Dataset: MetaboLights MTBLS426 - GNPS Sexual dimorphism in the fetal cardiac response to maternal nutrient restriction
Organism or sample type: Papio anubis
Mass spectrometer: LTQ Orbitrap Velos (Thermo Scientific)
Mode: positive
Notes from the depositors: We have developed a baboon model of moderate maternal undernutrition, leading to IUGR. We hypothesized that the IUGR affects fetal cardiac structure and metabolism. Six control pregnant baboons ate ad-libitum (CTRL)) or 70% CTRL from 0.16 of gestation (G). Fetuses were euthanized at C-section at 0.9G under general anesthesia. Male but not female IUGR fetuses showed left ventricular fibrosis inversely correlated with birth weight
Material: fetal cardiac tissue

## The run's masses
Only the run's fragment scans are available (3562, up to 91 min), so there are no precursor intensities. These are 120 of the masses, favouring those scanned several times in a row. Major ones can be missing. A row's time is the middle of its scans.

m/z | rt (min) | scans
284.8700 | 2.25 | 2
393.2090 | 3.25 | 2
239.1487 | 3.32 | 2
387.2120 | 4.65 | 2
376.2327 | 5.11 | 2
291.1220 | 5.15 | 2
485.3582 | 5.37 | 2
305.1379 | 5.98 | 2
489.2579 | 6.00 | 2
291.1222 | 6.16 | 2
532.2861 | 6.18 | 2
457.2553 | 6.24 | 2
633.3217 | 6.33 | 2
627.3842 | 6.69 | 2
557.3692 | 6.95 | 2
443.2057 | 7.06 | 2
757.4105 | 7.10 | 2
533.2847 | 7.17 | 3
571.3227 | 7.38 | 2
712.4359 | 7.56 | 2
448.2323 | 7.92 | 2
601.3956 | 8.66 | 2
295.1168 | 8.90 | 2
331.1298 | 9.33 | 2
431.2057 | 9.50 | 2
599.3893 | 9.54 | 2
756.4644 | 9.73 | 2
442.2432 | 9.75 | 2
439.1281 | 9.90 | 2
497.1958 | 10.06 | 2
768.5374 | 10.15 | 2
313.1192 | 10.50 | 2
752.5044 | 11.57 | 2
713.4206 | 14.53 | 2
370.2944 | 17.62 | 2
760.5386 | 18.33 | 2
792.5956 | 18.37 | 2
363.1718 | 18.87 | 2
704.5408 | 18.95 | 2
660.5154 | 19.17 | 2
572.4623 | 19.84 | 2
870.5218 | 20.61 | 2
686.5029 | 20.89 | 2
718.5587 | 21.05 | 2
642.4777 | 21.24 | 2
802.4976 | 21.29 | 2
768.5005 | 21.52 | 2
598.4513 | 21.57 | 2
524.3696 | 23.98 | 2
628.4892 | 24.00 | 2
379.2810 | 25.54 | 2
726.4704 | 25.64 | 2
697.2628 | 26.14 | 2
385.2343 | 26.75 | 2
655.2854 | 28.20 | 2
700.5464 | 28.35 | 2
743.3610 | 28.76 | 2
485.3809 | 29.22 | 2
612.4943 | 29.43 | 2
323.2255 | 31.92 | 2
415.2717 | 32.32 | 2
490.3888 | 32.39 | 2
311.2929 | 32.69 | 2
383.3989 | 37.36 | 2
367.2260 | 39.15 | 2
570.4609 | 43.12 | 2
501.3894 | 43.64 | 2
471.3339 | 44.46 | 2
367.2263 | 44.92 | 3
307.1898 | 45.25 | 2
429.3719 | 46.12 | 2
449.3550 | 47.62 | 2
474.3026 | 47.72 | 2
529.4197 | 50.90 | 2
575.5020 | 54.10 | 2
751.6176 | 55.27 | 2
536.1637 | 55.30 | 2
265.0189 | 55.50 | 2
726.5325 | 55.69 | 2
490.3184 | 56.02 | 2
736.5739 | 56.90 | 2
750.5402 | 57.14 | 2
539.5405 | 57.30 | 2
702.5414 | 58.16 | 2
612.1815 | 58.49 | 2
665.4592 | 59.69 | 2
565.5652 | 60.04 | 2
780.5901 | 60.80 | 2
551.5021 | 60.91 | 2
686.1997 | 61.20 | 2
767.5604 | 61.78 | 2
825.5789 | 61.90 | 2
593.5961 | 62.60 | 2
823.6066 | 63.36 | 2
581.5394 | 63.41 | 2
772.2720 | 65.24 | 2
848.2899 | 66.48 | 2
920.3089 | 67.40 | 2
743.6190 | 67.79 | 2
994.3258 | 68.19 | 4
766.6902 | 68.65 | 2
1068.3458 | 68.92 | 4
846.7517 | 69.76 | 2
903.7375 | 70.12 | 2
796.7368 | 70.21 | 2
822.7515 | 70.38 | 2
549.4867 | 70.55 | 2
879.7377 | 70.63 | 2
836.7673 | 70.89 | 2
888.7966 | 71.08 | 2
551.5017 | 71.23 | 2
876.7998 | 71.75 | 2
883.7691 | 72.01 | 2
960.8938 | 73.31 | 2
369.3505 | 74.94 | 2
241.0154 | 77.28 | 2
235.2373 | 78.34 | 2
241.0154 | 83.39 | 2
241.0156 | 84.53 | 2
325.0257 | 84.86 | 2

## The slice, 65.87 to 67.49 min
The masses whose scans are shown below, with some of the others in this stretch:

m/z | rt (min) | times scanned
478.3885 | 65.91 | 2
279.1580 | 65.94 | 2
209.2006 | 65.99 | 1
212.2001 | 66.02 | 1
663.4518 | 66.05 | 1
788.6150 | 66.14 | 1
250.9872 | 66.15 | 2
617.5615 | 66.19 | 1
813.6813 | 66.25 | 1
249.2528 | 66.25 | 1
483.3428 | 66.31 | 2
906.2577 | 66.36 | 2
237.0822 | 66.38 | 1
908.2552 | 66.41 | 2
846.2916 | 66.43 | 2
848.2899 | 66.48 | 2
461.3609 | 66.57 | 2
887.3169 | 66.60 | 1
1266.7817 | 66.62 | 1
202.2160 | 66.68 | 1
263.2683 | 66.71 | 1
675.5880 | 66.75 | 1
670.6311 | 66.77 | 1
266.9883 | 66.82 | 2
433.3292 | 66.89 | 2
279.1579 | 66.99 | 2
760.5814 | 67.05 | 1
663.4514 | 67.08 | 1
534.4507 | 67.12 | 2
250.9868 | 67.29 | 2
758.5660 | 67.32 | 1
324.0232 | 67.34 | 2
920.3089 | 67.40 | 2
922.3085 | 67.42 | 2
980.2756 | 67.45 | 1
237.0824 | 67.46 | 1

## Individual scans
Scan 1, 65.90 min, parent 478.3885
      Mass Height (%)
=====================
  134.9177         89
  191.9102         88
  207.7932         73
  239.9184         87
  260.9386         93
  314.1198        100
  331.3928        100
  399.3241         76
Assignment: Ion formula probably C29H52NO4+.

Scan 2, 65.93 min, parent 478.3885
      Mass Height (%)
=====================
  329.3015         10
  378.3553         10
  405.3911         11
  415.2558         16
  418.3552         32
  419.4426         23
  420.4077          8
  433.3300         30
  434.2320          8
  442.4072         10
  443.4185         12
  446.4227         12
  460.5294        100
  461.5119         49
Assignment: Ion formula probably C29H52NO4+. A better scan would help confirm this. Much of the strong signal is not assigned to this ion.

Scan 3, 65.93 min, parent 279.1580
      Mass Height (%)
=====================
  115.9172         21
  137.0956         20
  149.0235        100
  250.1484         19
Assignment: Ion C16H23O4+, likely [M+H]+ of C16H22O4; structure open. Estimated probability 0.90. Likely class: Benzene and substituted derivatives.
Assigned peaks: 137.0956 C9H13O+ | 149.0235 C8H5O3+

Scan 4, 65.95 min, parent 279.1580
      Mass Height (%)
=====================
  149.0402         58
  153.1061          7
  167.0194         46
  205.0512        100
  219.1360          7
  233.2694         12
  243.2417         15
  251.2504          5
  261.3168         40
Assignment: Ion formula C16H23O4+; adduct and structure open. A better scan would help confirm this. Much of the strong signal is not assigned to this ion.

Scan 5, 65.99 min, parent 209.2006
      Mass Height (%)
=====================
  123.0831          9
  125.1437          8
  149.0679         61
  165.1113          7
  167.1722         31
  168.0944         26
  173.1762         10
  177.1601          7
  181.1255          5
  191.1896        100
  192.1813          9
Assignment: Neutral losses: H2O to 191.1896. No confident formula. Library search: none.

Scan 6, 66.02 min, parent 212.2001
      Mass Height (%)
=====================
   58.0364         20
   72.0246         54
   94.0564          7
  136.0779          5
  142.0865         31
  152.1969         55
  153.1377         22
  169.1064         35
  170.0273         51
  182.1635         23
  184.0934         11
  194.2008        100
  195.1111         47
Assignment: Ion formula probably C13H26NO+. Much of the strong signal is not assigned to this ion.

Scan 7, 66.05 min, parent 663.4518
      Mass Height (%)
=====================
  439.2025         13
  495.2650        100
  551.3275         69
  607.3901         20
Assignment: [M+H]+ of C42H63O4P, probably Tris(2,4-di-tert-butylphenyl)phosphate, CC(C)(C)c1ccc(OP(=O)(Oc2ccc(C(C)(C)C)cc2C(C)(C)C)Oc2ccc(C(C)(C)C)cc2C(C)(C)C)c(C(C)(C)C)c1. Estimated probability 0.80.
Assigned peaks: 439.2025 C26H32O4P+ | 495.2650 C30H40O4P+ | 551.3275 C34H48O4P+ | 607.3901 C38H56O4P+ (C4H8 lost)
Structure candidates for C42H63O4P [M+H]+, most likely first: Tris(2,4-di-tert-butylphenyl)phosphate, CC(C)(C)c1ccc(OP(=O)(Oc2ccc(C(C)(C)C)cc2C(C)(C)C)Oc2ccc(C(C)(C)C)cc2C(C)(C)C)c(C(C)(C)C)c1, p=80% | tris(3,5-ditert-butylphenyl) phosphate, CC(C)(C)c1cc(OP(=O)(Oc2cc(C(C)(C)C)cc(C(C)(C)C)c2)Oc2cc(C(C)(C)C)cc(C(C)(C)C)c2)cc(C(C)(C)C)c1, p=4% | none of these, p=16%

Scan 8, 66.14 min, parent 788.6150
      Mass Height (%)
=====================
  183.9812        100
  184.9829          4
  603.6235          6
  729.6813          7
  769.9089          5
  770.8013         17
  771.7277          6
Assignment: Ion formula probably C44H87NO8P+.

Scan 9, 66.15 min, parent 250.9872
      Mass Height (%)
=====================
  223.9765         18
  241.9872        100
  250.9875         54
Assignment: Likely inorganic or metal-containing ion. Estimated probability 0.80.

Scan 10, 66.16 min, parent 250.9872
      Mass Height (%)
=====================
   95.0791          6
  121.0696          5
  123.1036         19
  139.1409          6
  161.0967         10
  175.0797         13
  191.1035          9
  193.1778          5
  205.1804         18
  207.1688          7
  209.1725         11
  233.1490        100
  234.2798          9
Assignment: Likely inorganic or metal-containing ion. A better scan would help confirm this. Estimated probability 0.78.

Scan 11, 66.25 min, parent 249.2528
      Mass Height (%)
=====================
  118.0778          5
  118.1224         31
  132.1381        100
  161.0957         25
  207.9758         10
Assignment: By mass alone: 132.1381 C7H18NO+, 118.1224 C6H16NO+. No confident formula. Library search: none.

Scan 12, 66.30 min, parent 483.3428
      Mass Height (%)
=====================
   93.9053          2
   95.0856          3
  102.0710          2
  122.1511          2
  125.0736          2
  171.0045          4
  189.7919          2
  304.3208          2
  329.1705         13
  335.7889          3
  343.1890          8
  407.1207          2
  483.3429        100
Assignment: Ion formula probably C29H48NaO4+. Estimated probability 0.51.
Assigned peaks: 95.0856 C7H11+ | 329.1705 C18H26NaO4+ | 343.1890 C19H28NaO4+ | 483.3429 precursor
Structure candidates for C29H48O4 [M+Na]+, most likely first: 1-O-decyl 2-O-undecyl benzene-1,2-dicarboxylate, CCCCCCCCCCCOC(=O)c1ccccc1C(=O)OCCCCCCCCCC, p=16% | 1-O-decyl 2-O-(9-methyldecyl) benzene-1,2-dicarboxylate, CCCCCCCCCCOC(=O)c1ccccc1C(=O)OCCCCCCCCC(C)C, p=6% | 2-O-(8-methylnonyl) 1-O-undecyl benzene-1,2-dicarboxylate, CCCCCCCCCCCOC(=O)c1ccccc1C(=O)OCCCCCCCC(C)C, p=4% | CC(C)CCCCCCCCOC(=O)c1ccccc1C(=O)OCCCCCCCC(C)C, p=3% | none of these, p=71%

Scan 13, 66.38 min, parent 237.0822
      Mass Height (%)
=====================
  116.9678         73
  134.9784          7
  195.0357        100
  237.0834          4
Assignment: Likely inorganic or metal-containing ion. Estimated probability 0.93.

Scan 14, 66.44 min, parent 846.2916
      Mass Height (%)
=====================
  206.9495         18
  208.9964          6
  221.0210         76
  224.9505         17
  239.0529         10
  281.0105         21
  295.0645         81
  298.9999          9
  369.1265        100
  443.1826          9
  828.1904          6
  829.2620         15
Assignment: Likely siloxane background ion. A better scan would help confirm this. Estimated probability 0.93.

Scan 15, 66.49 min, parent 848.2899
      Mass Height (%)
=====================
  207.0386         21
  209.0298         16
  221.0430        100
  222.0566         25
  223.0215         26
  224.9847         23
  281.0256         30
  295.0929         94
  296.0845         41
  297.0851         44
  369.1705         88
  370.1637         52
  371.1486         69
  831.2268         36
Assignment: Likely siloxane background ion. A better scan would help confirm this. Estimated probability 0.93.

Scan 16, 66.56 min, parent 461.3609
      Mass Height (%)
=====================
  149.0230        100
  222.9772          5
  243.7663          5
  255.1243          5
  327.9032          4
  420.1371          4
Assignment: Ion C29H49O4+, likely [M+H]+ of C29H48O4; structure open. Estimated probability 0.78.
Assigned peaks: 149.0230 C8H5O3+
Structure candidates for C29H48O4 [M+H]+, most likely first: 1-O-decyl 2-O-undecyl benzene-1,2-dicarboxylate, CCCCCCCCCCCOC(=O)c1ccccc1C(=O)OCCCCCCCCCC, p=13% | 2-henicosoxycarbonylbenzoic acid, CCCCCCCCCCCCCCCCCCCCCOC(=O)c1ccccc1C(=O)O, p=7% | none of these, p=80%

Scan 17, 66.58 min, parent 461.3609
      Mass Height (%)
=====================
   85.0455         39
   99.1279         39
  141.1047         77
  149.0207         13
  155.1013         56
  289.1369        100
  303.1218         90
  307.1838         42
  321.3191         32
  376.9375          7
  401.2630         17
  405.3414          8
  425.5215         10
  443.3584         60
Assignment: Ion formula probably C29H49O4+. A better scan would help confirm this. Much of the strong signal is not assigned to this ion.

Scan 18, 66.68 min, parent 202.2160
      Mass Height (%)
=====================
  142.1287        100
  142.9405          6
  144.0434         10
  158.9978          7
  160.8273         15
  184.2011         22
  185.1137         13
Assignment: Ion formula probably C12H28NO+. Much of the strong signal is not assigned to this ion.

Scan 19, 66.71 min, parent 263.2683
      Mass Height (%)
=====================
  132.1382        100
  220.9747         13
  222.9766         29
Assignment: Ion formula probably C14H35N2O2+. Estimated probability 0.81.
Assigned peaks: 132.1382 C7H18NO+

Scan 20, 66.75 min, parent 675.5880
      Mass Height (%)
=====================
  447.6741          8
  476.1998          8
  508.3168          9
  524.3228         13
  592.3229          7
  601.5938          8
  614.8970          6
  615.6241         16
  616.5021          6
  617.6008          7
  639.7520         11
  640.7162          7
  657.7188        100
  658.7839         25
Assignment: Likely inorganic or metal-containing ion. Estimated probability 0.65.

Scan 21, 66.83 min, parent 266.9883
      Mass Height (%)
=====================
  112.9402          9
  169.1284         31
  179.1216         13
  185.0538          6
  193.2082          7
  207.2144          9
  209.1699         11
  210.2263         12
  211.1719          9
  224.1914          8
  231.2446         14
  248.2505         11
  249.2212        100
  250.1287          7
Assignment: Likely inorganic or metal-containing ion. A better scan would help confirm this. Estimated probability 0.78.

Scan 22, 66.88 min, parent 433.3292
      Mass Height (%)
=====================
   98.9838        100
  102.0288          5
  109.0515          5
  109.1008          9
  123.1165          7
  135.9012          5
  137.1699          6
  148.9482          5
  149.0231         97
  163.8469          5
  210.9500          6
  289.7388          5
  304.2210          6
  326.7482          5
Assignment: Ion formula probably C27H45O4+.

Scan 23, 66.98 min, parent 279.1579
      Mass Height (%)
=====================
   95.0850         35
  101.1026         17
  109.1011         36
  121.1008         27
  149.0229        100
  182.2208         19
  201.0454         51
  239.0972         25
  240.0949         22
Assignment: Ion C16H23O4+, likely [M+H]+ of C16H22O4; structure open. Estimated probability 0.88.
Assigned peaks: 95.0850 C7H11+ | 109.1011 C8H13+ | 121.1008 C9H13+ | 149.0229 C8H5O3+
Structure candidates for C16H22O4 [M+H]+, most likely first: Dibutyl phthalate, CCCCOC(=O)c1ccccc1C(=O)OCCCC, p=34% | none of these, p=66%

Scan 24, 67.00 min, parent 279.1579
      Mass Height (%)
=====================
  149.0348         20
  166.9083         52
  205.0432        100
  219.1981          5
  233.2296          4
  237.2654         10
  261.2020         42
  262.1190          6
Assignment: Ion formula C16H23O4+; adduct and structure open. A better scan would help confirm this. Much of the strong signal is not assigned to this ion.

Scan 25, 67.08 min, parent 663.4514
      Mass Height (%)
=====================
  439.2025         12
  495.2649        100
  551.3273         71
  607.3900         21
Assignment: [M+H]+ of C42H63O4P, probably Tris(2,4-di-tert-butylphenyl)phosphate, CC(C)(C)c1ccc(OP(=O)(Oc2ccc(C(C)(C)C)cc2C(C)(C)C)Oc2ccc(C(C)(C)C)cc2C(C)(C)C)c(C(C)(C)C)c1. Estimated probability 0.80.
Assigned peaks: 439.2025 C26H32O4P+ | 495.2649 C30H40O4P+ | 551.3273 C34H48O4P+ | 607.3900 C38H56O4P+ (C4H8 lost)
Structure candidates for C42H63O4P [M+H]+, most likely first: Tris(2,4-di-tert-butylphenyl)phosphate, CC(C)(C)c1ccc(OP(=O)(Oc2ccc(C(C)(C)C)cc2C(C)(C)C)Oc2ccc(C(C)(C)C)cc2C(C)(C)C)c(C(C)(C)C)c1, p=80% | tris(3,5-ditert-butylphenyl) phosphate, CC(C)(C)c1cc(OP(=O)(Oc2cc(C(C)(C)C)cc(C(C)(C)C)c2)Oc2cc(C(C)(C)C)cc(C(C)(C)C)c2)cc(C(C)(C)C)c1, p=4% | none of these, p=16%

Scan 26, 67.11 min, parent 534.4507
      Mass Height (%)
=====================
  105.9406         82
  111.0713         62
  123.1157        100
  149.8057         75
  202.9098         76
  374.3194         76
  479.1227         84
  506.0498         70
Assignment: Ion formula probably C33H60NO4+.

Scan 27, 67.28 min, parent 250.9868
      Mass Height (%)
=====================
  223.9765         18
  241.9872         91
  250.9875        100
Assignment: Likely inorganic or metal-containing ion. Estimated probability 0.80.

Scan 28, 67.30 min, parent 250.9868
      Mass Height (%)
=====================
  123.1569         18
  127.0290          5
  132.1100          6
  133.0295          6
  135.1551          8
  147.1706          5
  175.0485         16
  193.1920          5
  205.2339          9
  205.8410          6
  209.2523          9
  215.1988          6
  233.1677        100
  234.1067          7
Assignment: Likely inorganic or metal-containing ion. A better scan would help confirm this. Estimated probability 0.78.

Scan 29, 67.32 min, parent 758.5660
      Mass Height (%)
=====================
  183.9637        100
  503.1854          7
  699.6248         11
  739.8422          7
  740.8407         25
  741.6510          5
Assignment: Ion formula probably C42H81NO8P+. Estimated probability 0.69.
Assigned peaks: 183.9637 C2H3NO7P+

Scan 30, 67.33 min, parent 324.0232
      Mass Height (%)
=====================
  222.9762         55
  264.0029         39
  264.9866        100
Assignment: Neutral losses: C2H4O2 to 264.0029. Ranked ion formulas (unconfirmed): C11H12NNaO7P+ 0.28; C6H16NO10P2+ 0.12. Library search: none.

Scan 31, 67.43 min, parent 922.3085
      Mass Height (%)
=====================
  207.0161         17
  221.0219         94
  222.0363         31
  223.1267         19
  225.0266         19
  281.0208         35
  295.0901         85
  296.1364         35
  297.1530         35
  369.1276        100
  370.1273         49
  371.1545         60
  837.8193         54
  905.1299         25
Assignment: Likely siloxane background ion. A better scan would help confirm this. Estimated probability 0.93.

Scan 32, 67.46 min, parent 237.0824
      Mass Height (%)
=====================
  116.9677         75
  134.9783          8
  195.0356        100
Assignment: Likely inorganic or metal-containing ion. Estimated probability 0.93.

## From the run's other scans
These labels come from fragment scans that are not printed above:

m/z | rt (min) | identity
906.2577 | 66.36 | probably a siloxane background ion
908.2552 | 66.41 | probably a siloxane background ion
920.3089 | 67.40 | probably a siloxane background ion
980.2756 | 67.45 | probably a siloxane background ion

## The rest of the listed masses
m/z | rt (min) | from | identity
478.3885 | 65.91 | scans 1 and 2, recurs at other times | tentatively C29H52NO4+ (perhaps background, or a peak's tail)
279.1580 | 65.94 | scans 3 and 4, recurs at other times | probably C16H22O4 [M+H]+ (perhaps background, or a peak's tail)
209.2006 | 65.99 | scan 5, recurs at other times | unknown (perhaps background, or a peak's tail)
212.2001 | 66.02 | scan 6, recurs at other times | tentatively C13H26NO+ (the spectrum may be mixed) (perhaps background, or a peak's tail)
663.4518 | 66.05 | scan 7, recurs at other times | likely Tris(2,4-di-tert-butylphenyl)phosphate, C42H63O4P [M+H]+, usually a lab contaminant (perhaps background, or a peak's tail)
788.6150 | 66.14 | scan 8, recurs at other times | tentatively C44H87NO8P+ (perhaps background, or a peak's tail)
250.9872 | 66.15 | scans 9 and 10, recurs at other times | probably an inorganic or metal-containing ion (perhaps background, or a peak's tail)
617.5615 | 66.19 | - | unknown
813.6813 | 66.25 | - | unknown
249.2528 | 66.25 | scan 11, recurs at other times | unknown (perhaps background, or a peak's tail)
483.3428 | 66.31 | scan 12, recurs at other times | tentatively C29H48NaO4+ (perhaps background, or a peak's tail)
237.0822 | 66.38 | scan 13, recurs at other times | probably an inorganic or metal-containing ion (perhaps background, or a peak's tail)
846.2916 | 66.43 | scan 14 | probably a siloxane background ion
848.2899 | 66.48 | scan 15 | probably a siloxane background ion
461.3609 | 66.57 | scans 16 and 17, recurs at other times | probably C29H48O4 [M+H]+ (perhaps background, or a peak's tail)
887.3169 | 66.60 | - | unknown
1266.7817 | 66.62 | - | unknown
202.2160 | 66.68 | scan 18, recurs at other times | tentatively C12H28NO+ (the spectrum may be mixed) (perhaps background, or a peak's tail)
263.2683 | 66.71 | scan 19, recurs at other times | tentatively C14H35N2O2+ (perhaps background, or a peak's tail)
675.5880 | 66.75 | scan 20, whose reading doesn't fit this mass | unknown
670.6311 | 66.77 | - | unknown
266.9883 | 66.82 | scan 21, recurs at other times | probably an inorganic or metal-containing ion (perhaps background, or a peak's tail)
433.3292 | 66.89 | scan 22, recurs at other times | tentatively C27H45O4+ (perhaps background, or a peak's tail)
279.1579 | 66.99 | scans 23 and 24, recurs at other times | probably C16H22O4 [M+H]+ (perhaps background, or a peak's tail)
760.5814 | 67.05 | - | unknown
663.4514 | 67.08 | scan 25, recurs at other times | likely Tris(2,4-di-tert-butylphenyl)phosphate, C42H63O4P [M+H]+, usually a lab contaminant (perhaps background, or a peak's tail)
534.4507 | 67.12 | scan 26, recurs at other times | tentatively C33H60NO4+ (perhaps background, or a peak's tail)
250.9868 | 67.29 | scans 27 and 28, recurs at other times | probably an inorganic or metal-containing ion (perhaps background, or a peak's tail)
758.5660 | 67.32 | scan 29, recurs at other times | tentatively C42H81NO8P+ (perhaps background, or a peak's tail)
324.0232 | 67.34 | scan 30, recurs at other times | unknown (perhaps background, or a peak's tail)
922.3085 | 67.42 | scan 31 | probably a siloxane background ion
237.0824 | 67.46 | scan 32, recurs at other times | probably an inorganic or metal-containing ion (perhaps background, or a peak's tail)